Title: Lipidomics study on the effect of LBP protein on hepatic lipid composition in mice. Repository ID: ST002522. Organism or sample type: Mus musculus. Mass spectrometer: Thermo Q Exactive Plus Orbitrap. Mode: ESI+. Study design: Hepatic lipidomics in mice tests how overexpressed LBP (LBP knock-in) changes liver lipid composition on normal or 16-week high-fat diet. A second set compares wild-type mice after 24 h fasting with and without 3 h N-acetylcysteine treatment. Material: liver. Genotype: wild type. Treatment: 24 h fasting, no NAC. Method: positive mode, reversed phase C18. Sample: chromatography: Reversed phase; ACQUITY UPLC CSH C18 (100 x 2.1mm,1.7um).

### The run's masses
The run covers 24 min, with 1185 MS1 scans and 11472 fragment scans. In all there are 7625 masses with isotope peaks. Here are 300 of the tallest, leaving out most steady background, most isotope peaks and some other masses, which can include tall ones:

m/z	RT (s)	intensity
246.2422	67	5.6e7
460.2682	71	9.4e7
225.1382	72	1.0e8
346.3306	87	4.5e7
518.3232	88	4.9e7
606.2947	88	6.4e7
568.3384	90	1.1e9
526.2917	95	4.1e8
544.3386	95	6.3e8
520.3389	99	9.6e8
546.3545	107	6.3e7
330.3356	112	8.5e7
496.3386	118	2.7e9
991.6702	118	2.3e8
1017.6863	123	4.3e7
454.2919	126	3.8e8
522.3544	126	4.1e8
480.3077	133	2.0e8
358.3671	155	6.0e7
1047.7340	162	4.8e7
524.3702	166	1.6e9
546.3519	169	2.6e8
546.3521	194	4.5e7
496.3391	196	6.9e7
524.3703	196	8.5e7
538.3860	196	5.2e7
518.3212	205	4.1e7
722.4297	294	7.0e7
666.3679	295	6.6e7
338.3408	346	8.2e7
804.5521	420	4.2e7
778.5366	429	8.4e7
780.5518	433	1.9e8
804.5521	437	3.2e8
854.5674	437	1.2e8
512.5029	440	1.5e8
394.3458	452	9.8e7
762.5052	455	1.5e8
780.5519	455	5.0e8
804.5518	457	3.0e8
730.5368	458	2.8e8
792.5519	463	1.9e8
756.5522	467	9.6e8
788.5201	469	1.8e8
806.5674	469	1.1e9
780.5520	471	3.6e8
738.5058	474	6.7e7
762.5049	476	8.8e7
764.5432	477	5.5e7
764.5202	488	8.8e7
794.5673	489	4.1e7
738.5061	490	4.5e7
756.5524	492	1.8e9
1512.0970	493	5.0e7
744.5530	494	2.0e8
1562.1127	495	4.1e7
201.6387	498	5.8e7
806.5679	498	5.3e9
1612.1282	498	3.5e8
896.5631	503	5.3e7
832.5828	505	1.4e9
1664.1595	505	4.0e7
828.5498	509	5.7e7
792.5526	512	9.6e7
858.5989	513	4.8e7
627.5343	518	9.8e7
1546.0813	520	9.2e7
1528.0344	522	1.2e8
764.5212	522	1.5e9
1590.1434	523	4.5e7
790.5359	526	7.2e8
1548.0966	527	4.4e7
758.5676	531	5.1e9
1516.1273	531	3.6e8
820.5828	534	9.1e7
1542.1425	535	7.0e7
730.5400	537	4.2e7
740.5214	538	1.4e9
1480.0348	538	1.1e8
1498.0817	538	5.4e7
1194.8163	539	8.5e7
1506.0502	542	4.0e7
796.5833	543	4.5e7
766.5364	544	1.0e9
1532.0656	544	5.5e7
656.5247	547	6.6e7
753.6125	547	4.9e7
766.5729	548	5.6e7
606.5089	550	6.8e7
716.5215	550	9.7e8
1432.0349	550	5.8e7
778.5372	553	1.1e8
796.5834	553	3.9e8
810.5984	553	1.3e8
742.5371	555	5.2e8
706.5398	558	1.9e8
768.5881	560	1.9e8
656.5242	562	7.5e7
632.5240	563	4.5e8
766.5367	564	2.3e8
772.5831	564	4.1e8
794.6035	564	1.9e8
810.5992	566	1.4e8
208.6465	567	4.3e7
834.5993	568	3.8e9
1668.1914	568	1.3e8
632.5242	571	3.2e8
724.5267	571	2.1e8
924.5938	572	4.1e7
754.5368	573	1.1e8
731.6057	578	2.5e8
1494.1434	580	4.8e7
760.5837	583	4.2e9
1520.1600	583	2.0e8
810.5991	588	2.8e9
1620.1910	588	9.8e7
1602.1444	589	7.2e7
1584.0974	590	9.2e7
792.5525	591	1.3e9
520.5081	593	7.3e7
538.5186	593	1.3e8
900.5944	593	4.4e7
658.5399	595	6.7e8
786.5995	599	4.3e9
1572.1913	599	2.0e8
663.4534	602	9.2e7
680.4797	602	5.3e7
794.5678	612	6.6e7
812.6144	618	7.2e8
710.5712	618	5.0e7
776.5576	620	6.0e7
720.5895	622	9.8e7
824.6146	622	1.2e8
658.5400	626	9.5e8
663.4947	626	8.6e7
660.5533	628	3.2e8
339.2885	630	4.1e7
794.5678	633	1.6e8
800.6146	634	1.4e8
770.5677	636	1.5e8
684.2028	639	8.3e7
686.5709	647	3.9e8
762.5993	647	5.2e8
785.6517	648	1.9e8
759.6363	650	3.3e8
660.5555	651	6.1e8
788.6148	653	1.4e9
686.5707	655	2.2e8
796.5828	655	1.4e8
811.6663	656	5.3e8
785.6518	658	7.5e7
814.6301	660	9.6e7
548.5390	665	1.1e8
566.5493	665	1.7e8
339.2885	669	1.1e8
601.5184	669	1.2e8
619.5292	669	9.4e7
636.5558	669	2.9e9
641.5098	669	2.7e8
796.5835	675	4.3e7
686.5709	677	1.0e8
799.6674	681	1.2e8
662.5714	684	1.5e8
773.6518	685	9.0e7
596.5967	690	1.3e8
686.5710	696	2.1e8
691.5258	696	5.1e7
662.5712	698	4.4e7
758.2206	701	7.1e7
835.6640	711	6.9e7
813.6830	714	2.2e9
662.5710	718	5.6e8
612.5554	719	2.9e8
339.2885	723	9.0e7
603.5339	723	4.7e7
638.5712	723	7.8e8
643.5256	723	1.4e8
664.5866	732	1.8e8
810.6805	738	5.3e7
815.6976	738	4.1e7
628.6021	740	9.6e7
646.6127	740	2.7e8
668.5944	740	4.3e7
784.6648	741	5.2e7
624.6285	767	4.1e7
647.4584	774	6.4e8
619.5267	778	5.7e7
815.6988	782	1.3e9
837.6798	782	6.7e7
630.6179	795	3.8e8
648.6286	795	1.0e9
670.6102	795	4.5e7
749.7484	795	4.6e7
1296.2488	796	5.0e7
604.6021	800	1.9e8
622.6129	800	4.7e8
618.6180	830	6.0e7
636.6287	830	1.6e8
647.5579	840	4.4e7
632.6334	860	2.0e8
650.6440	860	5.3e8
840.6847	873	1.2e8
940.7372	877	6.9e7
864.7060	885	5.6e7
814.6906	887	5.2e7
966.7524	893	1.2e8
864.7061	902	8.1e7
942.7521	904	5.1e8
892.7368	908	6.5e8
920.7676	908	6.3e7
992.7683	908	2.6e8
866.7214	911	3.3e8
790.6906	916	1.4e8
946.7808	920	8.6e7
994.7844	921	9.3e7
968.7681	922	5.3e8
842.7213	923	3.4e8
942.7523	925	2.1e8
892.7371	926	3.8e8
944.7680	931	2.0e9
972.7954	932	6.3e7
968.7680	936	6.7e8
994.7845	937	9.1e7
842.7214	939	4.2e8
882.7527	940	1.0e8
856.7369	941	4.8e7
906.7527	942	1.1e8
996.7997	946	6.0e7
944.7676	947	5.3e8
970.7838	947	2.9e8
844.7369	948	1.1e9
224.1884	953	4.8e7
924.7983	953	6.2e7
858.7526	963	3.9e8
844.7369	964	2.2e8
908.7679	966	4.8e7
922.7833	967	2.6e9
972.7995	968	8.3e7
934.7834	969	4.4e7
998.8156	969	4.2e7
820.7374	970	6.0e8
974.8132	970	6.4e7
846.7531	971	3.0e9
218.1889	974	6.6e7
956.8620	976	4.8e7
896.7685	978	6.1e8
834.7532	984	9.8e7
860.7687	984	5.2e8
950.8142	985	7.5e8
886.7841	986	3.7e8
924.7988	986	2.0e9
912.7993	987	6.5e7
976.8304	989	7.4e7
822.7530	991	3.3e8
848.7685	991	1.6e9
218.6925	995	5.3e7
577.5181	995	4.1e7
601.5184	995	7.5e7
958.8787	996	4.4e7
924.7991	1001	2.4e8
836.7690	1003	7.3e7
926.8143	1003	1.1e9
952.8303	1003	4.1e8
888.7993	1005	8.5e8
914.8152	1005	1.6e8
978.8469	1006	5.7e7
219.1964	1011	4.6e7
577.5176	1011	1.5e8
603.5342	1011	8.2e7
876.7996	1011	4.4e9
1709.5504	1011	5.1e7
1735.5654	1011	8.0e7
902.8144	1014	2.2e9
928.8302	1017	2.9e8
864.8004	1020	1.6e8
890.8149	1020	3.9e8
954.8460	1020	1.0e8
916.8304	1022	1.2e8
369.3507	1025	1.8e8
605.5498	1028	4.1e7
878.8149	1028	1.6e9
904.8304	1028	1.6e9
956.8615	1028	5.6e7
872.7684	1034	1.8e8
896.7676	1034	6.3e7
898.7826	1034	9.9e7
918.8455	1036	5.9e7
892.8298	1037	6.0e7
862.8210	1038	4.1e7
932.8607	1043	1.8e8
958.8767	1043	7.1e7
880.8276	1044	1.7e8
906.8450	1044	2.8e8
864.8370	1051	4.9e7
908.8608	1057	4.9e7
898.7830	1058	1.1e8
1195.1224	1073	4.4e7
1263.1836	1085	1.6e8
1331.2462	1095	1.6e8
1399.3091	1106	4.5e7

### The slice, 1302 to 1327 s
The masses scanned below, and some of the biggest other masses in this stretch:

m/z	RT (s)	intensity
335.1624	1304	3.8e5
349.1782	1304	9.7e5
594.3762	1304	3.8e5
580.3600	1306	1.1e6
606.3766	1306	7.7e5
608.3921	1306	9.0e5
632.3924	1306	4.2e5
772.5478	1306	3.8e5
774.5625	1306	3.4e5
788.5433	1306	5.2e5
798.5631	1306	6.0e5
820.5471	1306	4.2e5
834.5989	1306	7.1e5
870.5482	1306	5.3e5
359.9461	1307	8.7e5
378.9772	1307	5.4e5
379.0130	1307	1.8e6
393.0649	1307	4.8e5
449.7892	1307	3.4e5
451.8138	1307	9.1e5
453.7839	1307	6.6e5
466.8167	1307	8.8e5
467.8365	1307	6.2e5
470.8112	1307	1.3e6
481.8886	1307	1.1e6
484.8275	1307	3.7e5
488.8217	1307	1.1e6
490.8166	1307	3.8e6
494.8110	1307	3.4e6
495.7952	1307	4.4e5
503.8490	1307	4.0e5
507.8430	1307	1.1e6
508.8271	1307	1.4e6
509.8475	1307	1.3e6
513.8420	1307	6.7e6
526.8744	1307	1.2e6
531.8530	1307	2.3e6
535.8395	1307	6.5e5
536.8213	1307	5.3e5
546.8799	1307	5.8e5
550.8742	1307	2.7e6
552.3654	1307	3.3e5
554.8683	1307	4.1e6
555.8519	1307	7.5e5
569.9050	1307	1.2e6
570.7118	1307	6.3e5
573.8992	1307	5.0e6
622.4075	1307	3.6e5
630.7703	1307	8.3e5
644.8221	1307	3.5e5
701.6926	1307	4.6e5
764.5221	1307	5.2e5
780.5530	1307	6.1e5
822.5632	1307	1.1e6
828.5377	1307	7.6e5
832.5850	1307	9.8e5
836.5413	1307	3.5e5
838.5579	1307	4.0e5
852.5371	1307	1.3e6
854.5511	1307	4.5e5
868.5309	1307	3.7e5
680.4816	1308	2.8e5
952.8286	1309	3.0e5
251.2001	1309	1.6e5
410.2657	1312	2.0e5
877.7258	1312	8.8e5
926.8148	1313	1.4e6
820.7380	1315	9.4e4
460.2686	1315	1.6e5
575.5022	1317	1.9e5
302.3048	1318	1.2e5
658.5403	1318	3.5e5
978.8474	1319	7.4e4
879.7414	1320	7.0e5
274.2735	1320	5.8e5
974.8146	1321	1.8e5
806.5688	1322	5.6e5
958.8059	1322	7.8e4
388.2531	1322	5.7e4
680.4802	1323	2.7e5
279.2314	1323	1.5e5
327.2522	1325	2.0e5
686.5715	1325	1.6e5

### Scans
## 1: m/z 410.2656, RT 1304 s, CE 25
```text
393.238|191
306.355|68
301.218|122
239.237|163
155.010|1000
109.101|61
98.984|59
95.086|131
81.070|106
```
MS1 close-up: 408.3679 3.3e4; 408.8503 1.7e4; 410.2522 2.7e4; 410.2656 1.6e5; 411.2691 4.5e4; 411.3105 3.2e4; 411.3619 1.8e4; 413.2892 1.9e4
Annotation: Ion formula probably C19H41NO6P+. This scan alone may not settle the call. Estimated probability 0.87.
Peaks: 239.237 = C16H31O+ (C3H10NO5P lost) | 155.010 = C3H8O5P+ | 109.101 = C8H13+ | 98.984 = H4O4P+ | 95.086 = C7H11+ | 81.070 = C6H9+

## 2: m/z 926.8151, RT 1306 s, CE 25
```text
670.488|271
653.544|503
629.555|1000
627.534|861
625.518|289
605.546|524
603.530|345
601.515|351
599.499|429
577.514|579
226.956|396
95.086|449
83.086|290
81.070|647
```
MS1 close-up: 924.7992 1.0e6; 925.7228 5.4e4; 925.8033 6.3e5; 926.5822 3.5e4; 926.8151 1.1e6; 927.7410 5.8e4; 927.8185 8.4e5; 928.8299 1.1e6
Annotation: Ion formula C59H108NO6+; adduct and structure open. This scan alone may not settle the call.

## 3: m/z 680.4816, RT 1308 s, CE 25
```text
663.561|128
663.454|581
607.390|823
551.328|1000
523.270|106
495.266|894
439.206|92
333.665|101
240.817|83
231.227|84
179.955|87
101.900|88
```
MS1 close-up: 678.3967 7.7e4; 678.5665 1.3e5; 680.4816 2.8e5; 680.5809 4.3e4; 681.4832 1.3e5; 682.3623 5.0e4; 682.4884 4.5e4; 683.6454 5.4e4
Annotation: [M+NH4]+ of C42H63O4P; probably Tris(2,4-di-tert-butylphenyl)phosphate, CC(C)(C)c1ccc(OP(=O)(Oc2ccc(C(C)(C)C)cc2C(C)(C)C)Oc2ccc(C(C)(C)C)cc2C(C)(C)C)c(C(C)(C)C)c1 or a near isomer. Estimated probability 0.75. Likely class: Organic phosphoric acids and derivatives.
Peaks: 663.454 = C42H64O4P+ (NH3 lost) | 607.390 = C38H56O4P+ (C4H11N lost) | 551.328 = C34H48O4P+ (C8H19N lost) | 495.266 = C30H40O4P+ (C12H27N lost) | 439.206 = C26H32O4P+
Possible structures for C42H63O4P [M+NH4]+ (probability): Tris(2,4-di-tert-butylphenyl)phosphate, CC(C)(C)c1ccc(OP(=O)(Oc2ccc(C(C)(C)C)cc2C(C)(C)C)Oc2ccc(C(C)(C)C)cc2C(C)(C)C)c(C(C)(C)C)c1, p=0.36 | tris(3,5-ditert-butylphenyl) phosphate, CC(C)(C)c1cc(OP(=O)(Oc2cc(C(C)(C)C)cc(C(C)(C)C)c2)Oc2cc(C(C)(C)C)cc(C(C)(C)C)c2)cc(C(C)(C)C)c1, p=0.04 | other, p=0.60

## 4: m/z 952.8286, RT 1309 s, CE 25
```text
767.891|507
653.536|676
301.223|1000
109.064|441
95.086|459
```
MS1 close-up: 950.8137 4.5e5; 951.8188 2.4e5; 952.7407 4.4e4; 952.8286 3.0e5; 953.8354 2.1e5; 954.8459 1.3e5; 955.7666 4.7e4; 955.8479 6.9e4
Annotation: Ion formula C59H111NNaO6+; adduct and structure open. Another ion of the same compound would help confirm this. Estimated probability 0.97.
Peaks: 653.536 = C40H72NNaO4+• | 109.064 = C7H9O+ | 95.086 = C7H11+

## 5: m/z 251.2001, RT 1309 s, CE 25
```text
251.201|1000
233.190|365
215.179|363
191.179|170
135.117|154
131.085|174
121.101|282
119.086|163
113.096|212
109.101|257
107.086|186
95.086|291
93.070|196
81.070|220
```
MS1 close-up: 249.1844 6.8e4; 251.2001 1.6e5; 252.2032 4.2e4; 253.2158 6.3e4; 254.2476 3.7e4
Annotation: Ion formula C16H27O2+; adduct and structure open. Estimated probability 1.00.
Peaks: 251.201 = precursor | 233.190 = C16H25O+ (H2O lost) | 215.179 = C16H23+ (2 H2O lost) | 191.179 = C14H23+ (C2H4O2 lost) | 135.117 = C10H15+ (C6H12O2 lost) | 131.085 = C10H11+ | 121.101 = C9H13+ (C7H14O2 lost) | 119.086 = C9H11+ (C7H16O2 lost) | 113.096 = C7H13O+ (C9H14O lost) | 109.101 = C8H13+ (C8H14O2 lost) | 107.086 = C8H11+ (C8H16O2 lost) | 95.086 = C7H11+ (C9H16O2 lost) | 93.070 = C7H9+ (C9H18O2 lost) | 81.070 = C6H9+ (C10H18O2 lost)

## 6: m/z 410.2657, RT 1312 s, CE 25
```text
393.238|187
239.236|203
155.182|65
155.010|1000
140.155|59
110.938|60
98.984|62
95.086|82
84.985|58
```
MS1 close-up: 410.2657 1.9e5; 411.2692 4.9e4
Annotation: Ion formula probably C19H41NO6P+. This scan alone may not settle the call. Estimated probability 0.87.
Peaks: 155.010 = C3H8O5P+ | 98.984 = H4O4P+ | 95.086 = C7H11+

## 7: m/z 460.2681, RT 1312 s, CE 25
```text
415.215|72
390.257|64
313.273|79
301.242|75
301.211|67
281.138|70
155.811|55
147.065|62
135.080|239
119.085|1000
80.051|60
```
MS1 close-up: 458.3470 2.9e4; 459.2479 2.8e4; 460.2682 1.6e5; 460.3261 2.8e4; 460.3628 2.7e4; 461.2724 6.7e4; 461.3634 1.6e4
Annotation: Ion formula probably C26H38NO6+. This scan alone may not settle the call. Estimated probability 0.85.
Peaks: 281.138 = C15H21O5+ (C11H17NO lost) | 147.065 = C6H11O4+ | 119.085 = C9H11+

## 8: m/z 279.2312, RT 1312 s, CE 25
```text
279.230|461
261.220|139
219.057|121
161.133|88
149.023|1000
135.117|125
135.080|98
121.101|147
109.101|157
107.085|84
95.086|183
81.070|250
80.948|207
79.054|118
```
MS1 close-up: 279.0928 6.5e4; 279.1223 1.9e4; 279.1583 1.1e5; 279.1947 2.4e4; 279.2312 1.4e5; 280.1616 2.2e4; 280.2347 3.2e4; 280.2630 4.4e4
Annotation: Ion formula C18H31O2+; adduct and structure open. The spectrum may be mixed.

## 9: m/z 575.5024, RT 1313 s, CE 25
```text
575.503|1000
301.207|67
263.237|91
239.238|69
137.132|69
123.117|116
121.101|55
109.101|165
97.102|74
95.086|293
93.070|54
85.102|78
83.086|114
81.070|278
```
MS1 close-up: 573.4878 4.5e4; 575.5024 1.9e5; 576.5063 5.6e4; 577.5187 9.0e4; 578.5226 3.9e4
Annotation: Ion formula probably C37H67O4+. The call may need more than this one scan. Estimated probability 0.78.
Peaks: 575.503 = precursor | 263.237 = C18H31O+ | 239.238 = C16H31O+ | 137.132 = C10H17+ | 123.117 = C9H15+ | 121.101 = C9H13+ | 109.101 = C8H13+ | 97.102 = C7H13+ | 95.086 = C7H11+ | 93.070 = C7H9+ | 85.102 = C6H13+ | 83.086 = C6H11+ | 81.070 = C6H9+

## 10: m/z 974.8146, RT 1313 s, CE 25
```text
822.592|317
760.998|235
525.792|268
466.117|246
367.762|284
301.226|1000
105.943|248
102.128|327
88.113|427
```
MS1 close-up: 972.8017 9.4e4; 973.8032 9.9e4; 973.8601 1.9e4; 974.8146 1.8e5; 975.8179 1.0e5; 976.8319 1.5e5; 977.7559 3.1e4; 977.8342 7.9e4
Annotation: Ion formula probably C63H108NO6+. Estimated probability 0.78. Likely class: Glycerolipids.

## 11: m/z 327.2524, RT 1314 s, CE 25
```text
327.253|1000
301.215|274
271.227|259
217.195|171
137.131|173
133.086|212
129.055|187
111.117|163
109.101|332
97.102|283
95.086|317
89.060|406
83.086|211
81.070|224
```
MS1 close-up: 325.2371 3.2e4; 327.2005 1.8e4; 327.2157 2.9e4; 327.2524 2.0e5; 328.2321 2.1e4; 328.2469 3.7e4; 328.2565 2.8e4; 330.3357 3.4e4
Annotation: Ion formula probably C19H35O4+. Estimated probability 0.81.
Peaks: 327.253 = precursor | 271.227 = C16H31O3+ (C3H4O lost) | 217.195 = C16H25+ | 129.055 = C6H9O3+ (C13H26O lost) | 111.117 = C8H15+ | 109.101 = C8H13+ | 97.102 = C7H13+ | 95.086 = C7H11+ | 83.086 = C6H11+ | 81.070 = C6H9+

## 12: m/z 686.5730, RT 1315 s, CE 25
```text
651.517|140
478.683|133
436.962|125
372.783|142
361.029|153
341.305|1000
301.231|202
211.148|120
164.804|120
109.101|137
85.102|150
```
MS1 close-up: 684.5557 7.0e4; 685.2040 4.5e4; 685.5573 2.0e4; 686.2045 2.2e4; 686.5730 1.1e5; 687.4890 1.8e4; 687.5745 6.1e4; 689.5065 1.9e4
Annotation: Ion formula probably C43H76NO5+.
Peaks: 341.305 = C21H41O3+ | 211.148 = C16H19+ | 109.101 = C8H13+ | 85.102 = C6H13+

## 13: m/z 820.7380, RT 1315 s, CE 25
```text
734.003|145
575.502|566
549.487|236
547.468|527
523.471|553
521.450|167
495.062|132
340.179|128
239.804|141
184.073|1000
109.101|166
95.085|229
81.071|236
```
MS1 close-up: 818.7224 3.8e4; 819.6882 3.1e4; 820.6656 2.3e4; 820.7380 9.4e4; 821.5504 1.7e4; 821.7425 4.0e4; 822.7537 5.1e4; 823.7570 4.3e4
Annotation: Small ions: 109.101 C8H13+, 95.085 C7H11+, 81.071 C6H9+.

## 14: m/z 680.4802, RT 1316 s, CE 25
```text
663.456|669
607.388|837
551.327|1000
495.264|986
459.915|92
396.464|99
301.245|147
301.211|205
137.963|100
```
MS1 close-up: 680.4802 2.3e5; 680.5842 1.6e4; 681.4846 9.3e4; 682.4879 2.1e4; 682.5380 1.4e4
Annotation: Ion formula C42H67NO4P+; adduct and structure open. Another ion of the same compound would help confirm this.

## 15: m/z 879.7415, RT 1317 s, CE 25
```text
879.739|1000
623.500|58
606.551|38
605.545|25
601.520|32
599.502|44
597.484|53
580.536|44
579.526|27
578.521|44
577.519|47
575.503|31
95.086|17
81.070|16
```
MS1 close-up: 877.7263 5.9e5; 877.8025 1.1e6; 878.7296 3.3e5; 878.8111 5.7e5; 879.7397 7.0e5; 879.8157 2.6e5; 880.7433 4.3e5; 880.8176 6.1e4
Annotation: C55H100NaO6+; most likely C55H100O6 as [M+Na]+. No structure assigned. Estimated probability 0.90. Likely class: Glycerolipids. This scan alone may not settle the call.
Peaks: 879.739 = precursor | 623.500 = C39H68NaO4+ | 597.484 = C37H66NaO4+ | 95.086 = C7H11+ | 81.070 = C6H9+

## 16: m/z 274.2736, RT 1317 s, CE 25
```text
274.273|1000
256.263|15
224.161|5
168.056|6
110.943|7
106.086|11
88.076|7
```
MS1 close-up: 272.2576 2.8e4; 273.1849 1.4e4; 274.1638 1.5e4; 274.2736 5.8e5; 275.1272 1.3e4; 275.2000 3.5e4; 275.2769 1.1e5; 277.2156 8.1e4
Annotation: Tentatively Lauryldiethanolamine, CCCCCCCCCCCCN(CCO)CCO or a related isomer (C16H35NO2, [M+H]+). Estimated probability 0.62.
Peaks: 274.273 = precursor | 256.263 = C16H34NO+ (H2O lost) | 106.086 = C4H12NO2+ (C12H24 lost) | 88.076 = C4H10NO+ (C12H26O lost)

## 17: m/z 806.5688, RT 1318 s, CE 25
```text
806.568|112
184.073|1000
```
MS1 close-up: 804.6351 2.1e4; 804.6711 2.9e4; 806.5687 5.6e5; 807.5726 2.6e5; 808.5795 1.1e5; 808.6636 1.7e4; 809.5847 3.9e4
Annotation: C46H81NO8P+; most likely C46H80NO8P as [M+H]+. No structure assigned. Estimated probability 0.88. Likely class: Glycerophospholipids.
Peaks: 806.568 = precursor | 184.073 = C5H15NO4P+

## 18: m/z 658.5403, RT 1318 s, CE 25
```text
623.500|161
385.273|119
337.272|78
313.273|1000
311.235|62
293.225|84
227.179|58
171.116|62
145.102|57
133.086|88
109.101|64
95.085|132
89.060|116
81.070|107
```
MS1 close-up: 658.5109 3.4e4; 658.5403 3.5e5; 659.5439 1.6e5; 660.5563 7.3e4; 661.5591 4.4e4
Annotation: Ion formula C41H72NO5+; adduct and structure open. This scan alone may not settle the call.

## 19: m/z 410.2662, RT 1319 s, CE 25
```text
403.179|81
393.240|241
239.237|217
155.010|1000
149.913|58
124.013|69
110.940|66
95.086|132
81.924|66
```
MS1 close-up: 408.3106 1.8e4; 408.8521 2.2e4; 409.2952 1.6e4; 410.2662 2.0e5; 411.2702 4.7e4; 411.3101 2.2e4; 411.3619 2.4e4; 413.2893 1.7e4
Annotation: [M+NH4]+ of C19H37O6P; probably CPA(16:0/0:0), CCCCCCCCCCCCCCCC(=O)OCC1COP(=O)(O)O1 or a near isomer. This scan alone may not settle the call. Estimated probability 0.71.
Peaks: 393.240 = C19H38O6P+ (NH3 lost) | 239.237 = C16H31O+ (C3H10NO5P lost) | 155.010 = C3H8O5P+ | 95.086 = C7H11+

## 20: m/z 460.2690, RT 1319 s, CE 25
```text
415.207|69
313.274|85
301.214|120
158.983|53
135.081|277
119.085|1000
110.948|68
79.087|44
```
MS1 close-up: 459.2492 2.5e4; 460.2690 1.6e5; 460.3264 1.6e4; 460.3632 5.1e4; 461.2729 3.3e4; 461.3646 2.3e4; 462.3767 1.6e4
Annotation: Small ions: 135.081 C9H11O+, 119.085 C9H11+.

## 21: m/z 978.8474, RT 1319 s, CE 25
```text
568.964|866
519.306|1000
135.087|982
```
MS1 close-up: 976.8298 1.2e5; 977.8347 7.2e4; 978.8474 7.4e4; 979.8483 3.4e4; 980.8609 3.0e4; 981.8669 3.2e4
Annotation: Ion formula probably C63H112NO6+.

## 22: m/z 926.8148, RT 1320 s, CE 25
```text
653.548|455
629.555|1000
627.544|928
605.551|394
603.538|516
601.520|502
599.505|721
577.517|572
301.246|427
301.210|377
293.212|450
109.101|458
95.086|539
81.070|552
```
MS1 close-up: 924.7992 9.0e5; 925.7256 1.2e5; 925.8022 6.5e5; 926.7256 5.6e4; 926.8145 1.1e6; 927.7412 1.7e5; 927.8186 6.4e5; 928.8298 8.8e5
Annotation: Ion formula C59H108NO6+; adduct and structure open. Estimated probability 0.98. Likely class: Glycerolipids.
Peaks: 605.551 = C39H73O4+ | 603.538 = C39H71O4+ | 601.520 = C39H69O4+ | 599.505 = C39H67O4+ | 293.212 = C18H29O3+ | 109.101 = C8H13+ | 95.086 = C7H11+ | 81.070 = C6H9+

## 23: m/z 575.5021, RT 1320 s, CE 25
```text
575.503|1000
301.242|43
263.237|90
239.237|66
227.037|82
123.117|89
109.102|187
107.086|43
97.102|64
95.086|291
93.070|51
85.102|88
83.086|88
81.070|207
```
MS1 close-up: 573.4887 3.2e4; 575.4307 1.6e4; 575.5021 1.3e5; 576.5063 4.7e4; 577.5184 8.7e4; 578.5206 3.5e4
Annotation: Ion formula probably C37H67O4+.
Peaks: 575.503 = precursor | 263.237 = C18H31O+ | 239.237 = C16H31O+ | 123.117 = C9H15+ | 109.102 = C8H13+ | 107.086 = C8H11+ | 97.102 = C7H13+ | 95.086 = C7H11+ | 93.070 = C7H9+ | 85.102 = C6H13+ | 83.086 = C6H11+ | 81.070 = C6H9+

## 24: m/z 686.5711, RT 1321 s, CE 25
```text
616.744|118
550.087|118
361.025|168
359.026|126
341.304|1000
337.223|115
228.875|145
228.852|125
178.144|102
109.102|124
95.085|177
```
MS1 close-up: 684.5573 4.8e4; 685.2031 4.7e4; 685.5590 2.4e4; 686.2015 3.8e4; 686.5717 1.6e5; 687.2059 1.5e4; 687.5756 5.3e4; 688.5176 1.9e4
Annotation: Ion formula C43H76NO5+; adduct and structure open. This scan alone may not settle the call.

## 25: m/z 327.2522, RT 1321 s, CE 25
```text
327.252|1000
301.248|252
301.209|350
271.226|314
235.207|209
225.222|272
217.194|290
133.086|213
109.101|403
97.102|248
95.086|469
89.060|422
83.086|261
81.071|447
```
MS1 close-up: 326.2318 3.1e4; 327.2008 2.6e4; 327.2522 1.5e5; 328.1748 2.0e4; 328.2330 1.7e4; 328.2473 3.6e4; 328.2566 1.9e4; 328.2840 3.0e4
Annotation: Ion formula C19H35O4+; adduct and structure open. Estimated probability 0.98.
Peaks: 327.252 = precursor | 271.226 = C16H31O3+ (C3H4O lost) | 235.207 = C16H27O+ (C3H8O3 lost) | 225.222 = C15H29O+ (C4H6O3 lost) | 109.101 = C8H13+ | 97.102 = C7H13+ | 95.086 = C7H11+ | 83.086 = C6H11+ | 81.071 = C6H9+

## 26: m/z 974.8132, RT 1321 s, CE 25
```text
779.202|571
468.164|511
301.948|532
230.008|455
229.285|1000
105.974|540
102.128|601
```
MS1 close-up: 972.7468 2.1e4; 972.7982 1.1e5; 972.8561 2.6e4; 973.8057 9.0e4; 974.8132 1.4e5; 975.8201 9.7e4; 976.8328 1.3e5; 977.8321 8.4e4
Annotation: Ion formula probably C63H108NO6+. This scan alone may not settle the call.

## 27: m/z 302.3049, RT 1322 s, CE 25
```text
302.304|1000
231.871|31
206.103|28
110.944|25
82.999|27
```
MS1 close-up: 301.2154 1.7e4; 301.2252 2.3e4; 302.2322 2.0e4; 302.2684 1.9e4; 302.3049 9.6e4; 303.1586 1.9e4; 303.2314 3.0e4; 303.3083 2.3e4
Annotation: Ion formula probably C18H40NO2+.

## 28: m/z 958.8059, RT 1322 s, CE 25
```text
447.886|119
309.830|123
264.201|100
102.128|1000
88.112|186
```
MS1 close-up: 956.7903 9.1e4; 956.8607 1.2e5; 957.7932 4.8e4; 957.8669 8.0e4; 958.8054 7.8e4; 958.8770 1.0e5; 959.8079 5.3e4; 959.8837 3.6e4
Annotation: Small ions: 102.128 C6H16N+, 88.112 C5H14N+. The spectrum may be mixed.

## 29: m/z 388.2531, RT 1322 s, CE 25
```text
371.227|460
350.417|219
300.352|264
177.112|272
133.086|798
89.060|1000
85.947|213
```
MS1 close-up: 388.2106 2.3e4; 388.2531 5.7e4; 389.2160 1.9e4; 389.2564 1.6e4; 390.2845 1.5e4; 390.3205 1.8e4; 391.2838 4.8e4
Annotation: Octaethylene glycol, OCCOCCOCCOCCOCCOCCOCCOCCO or a close isomer (C16H34O9, [M+NH4]+). Estimated probability 0.91. Likely class: Organooxygen compounds.
Peaks: 371.227 = C16H35O9+ (NH3 lost) | 177.112 = C8H17O4+ | 133.086 = C6H13O3+ | 89.060 = C4H9O2+
Possible structures for C16H34O9 [M+NH4]+ (probability): Octaethylene glycol, OCCOCCOCCOCCOCCOCCOCCOCCO, p=0.44 | other, p=0.56

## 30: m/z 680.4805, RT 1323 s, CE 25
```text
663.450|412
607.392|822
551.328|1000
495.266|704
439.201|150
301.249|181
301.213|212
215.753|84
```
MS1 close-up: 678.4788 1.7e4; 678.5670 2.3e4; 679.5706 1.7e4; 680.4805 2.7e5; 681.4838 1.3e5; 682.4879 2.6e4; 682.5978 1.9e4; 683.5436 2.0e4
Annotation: [M+NH4]+ of C42H63O4P; probably Tris(2,4-di-tert-butylphenyl)phosphate, CC(C)(C)c1ccc(OP(=O)(Oc2ccc(C(C)(C)C)cc2C(C)(C)C)Oc2ccc(C(C)(C)C)cc2C(C)(C)C)c(C(C)(C)C)c1 or a near isomer. Estimated probability 0.75. Likely class: Organic phosphoric acids and derivatives.
Peaks: 607.392 = C38H56O4P+ (C4H11N lost) | 551.328 = C34H48O4P+ (C8H19N lost) | 495.266 = C30H40O4P+ (C12H27N lost)
Possible structures for C42H63O4P [M+NH4]+ (probability): Tris(2,4-di-tert-butylphenyl)phosphate, CC(C)(C)c1ccc(OP(=O)(Oc2ccc(C(C)(C)C)cc2C(C)(C)C)Oc2ccc(C(C)(C)C)cc2C(C)(C)C)c(C(C)(C)C)c1, p=0.36 | tris(3,5-ditert-butylphenyl) phosphate, CC(C)(C)c1cc(OP(=O)(Oc2cc(C(C)(C)C)cc(C(C)(C)C)c2)Oc2cc(C(C)(C)C)cc(C(C)(C)C)c2)cc(C(C)(C)C)c1, p=0.04 | other, p=0.60

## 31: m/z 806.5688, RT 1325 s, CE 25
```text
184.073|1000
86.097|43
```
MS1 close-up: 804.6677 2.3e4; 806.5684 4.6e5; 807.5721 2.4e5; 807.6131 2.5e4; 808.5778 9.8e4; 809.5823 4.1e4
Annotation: Lipid PC 38:6 (C46H80NO8P, [M+H]+); chains and positions are not fixed. Estimated probability 0.97.
Peaks: 184.073 = C5H15NO4P+ | 86.097 = C5H12N+

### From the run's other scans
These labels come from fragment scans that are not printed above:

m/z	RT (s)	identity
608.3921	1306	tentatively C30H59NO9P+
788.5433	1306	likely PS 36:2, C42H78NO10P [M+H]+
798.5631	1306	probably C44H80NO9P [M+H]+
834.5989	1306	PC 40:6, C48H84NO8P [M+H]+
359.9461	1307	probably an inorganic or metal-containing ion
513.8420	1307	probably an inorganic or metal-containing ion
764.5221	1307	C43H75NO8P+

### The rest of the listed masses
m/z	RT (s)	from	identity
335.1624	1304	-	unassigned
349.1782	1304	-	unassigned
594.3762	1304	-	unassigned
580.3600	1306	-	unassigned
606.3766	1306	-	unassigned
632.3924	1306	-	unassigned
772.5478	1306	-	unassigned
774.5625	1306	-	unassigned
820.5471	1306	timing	probably [M+Na]+ of the molecule that gives 798.5631 (C44H80NO9P)
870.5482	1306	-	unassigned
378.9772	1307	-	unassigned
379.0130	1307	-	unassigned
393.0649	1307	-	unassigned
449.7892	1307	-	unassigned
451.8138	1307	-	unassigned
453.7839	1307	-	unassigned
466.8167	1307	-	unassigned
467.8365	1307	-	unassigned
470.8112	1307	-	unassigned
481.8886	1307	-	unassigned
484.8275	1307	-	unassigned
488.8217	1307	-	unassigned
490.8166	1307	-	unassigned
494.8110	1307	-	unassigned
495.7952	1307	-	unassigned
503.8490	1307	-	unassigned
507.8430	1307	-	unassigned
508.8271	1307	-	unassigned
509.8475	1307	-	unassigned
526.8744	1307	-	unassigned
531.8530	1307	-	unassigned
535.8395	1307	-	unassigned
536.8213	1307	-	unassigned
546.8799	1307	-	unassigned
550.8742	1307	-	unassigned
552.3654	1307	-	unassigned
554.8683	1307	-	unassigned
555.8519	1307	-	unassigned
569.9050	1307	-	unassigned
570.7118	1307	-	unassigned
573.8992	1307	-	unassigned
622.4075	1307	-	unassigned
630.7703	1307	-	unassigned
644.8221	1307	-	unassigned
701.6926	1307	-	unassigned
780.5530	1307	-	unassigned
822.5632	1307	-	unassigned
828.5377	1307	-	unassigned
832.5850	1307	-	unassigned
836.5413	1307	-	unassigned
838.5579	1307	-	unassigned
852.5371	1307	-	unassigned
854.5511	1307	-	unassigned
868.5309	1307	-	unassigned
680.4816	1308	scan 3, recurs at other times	likely Tris(2,4-di-tert-butylphenyl)phosphate or an isomer, C42H63O4P [M+NH4]+, usually a lab contaminant (perhaps background, or a peak's tail)
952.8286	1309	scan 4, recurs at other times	probably C59H111NNaO6+ (perhaps background, or a peak's tail)
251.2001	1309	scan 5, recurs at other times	C16H27O2+ (perhaps background, or a peak's tail)
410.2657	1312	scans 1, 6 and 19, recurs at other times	likely CPA(16:0/0:0) or an isomer, C19H37O6P [M+NH4]+ (perhaps background, or a peak's tail)
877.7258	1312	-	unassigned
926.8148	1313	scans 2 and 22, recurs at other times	probably C59H108NO6+ (perhaps background, or a peak's tail)
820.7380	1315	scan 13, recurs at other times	unassigned (perhaps background, or a peak's tail)
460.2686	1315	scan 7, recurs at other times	tentatively C26H38NO6+ (perhaps background, or a peak's tail)
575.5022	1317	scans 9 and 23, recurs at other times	tentatively C37H67O4+ (perhaps background, or a peak's tail)
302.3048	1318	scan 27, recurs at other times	tentatively C18H40NO2+ (perhaps background, or a peak's tail)
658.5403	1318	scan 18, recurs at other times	probably C41H72NO5+ (perhaps background, or a peak's tail)
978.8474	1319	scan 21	tentatively C63H112NO6+
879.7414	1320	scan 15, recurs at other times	probably C55H100O6 [M+Na]+ (perhaps background, or a peak's tail)
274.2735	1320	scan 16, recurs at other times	tentatively Lauryldiethanolamine or an isomer, C16H35NO2 [M+H]+, usually a lab contaminant (perhaps background, or a peak's tail)
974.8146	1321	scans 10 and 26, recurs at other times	tentatively C63H108NO6+ (perhaps background, or a peak's tail)
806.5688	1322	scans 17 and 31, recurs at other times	PC 38:6, C46H80NO8P [M+H]+ (perhaps background, or a peak's tail)
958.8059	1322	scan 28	unassigned
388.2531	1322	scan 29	Octaethylene glycol or an isomer, C16H34O9 [M+NH4]+, usually a lab contaminant
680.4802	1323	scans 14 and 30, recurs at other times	likely Tris(2,4-di-tert-butylphenyl)phosphate or an isomer, C42H63O4P [M+NH4]+, usually a lab contaminant (perhaps background, or a peak's tail)
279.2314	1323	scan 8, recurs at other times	probably C18H31O2+ (the spectrum may be mixed) (perhaps background, or a peak's tail)
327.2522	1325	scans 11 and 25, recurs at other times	tentatively C19H35O4+ (perhaps background, or a peak's tail)
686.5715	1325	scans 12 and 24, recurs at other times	tentatively C43H76NO5+ (perhaps background, or a peak's tail)

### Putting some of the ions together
- At 1306 s, 2 masses probably come from one molecule, C44H80NO9P: 798.5631 [M+H]+ and 820.5471 [M+Na]+.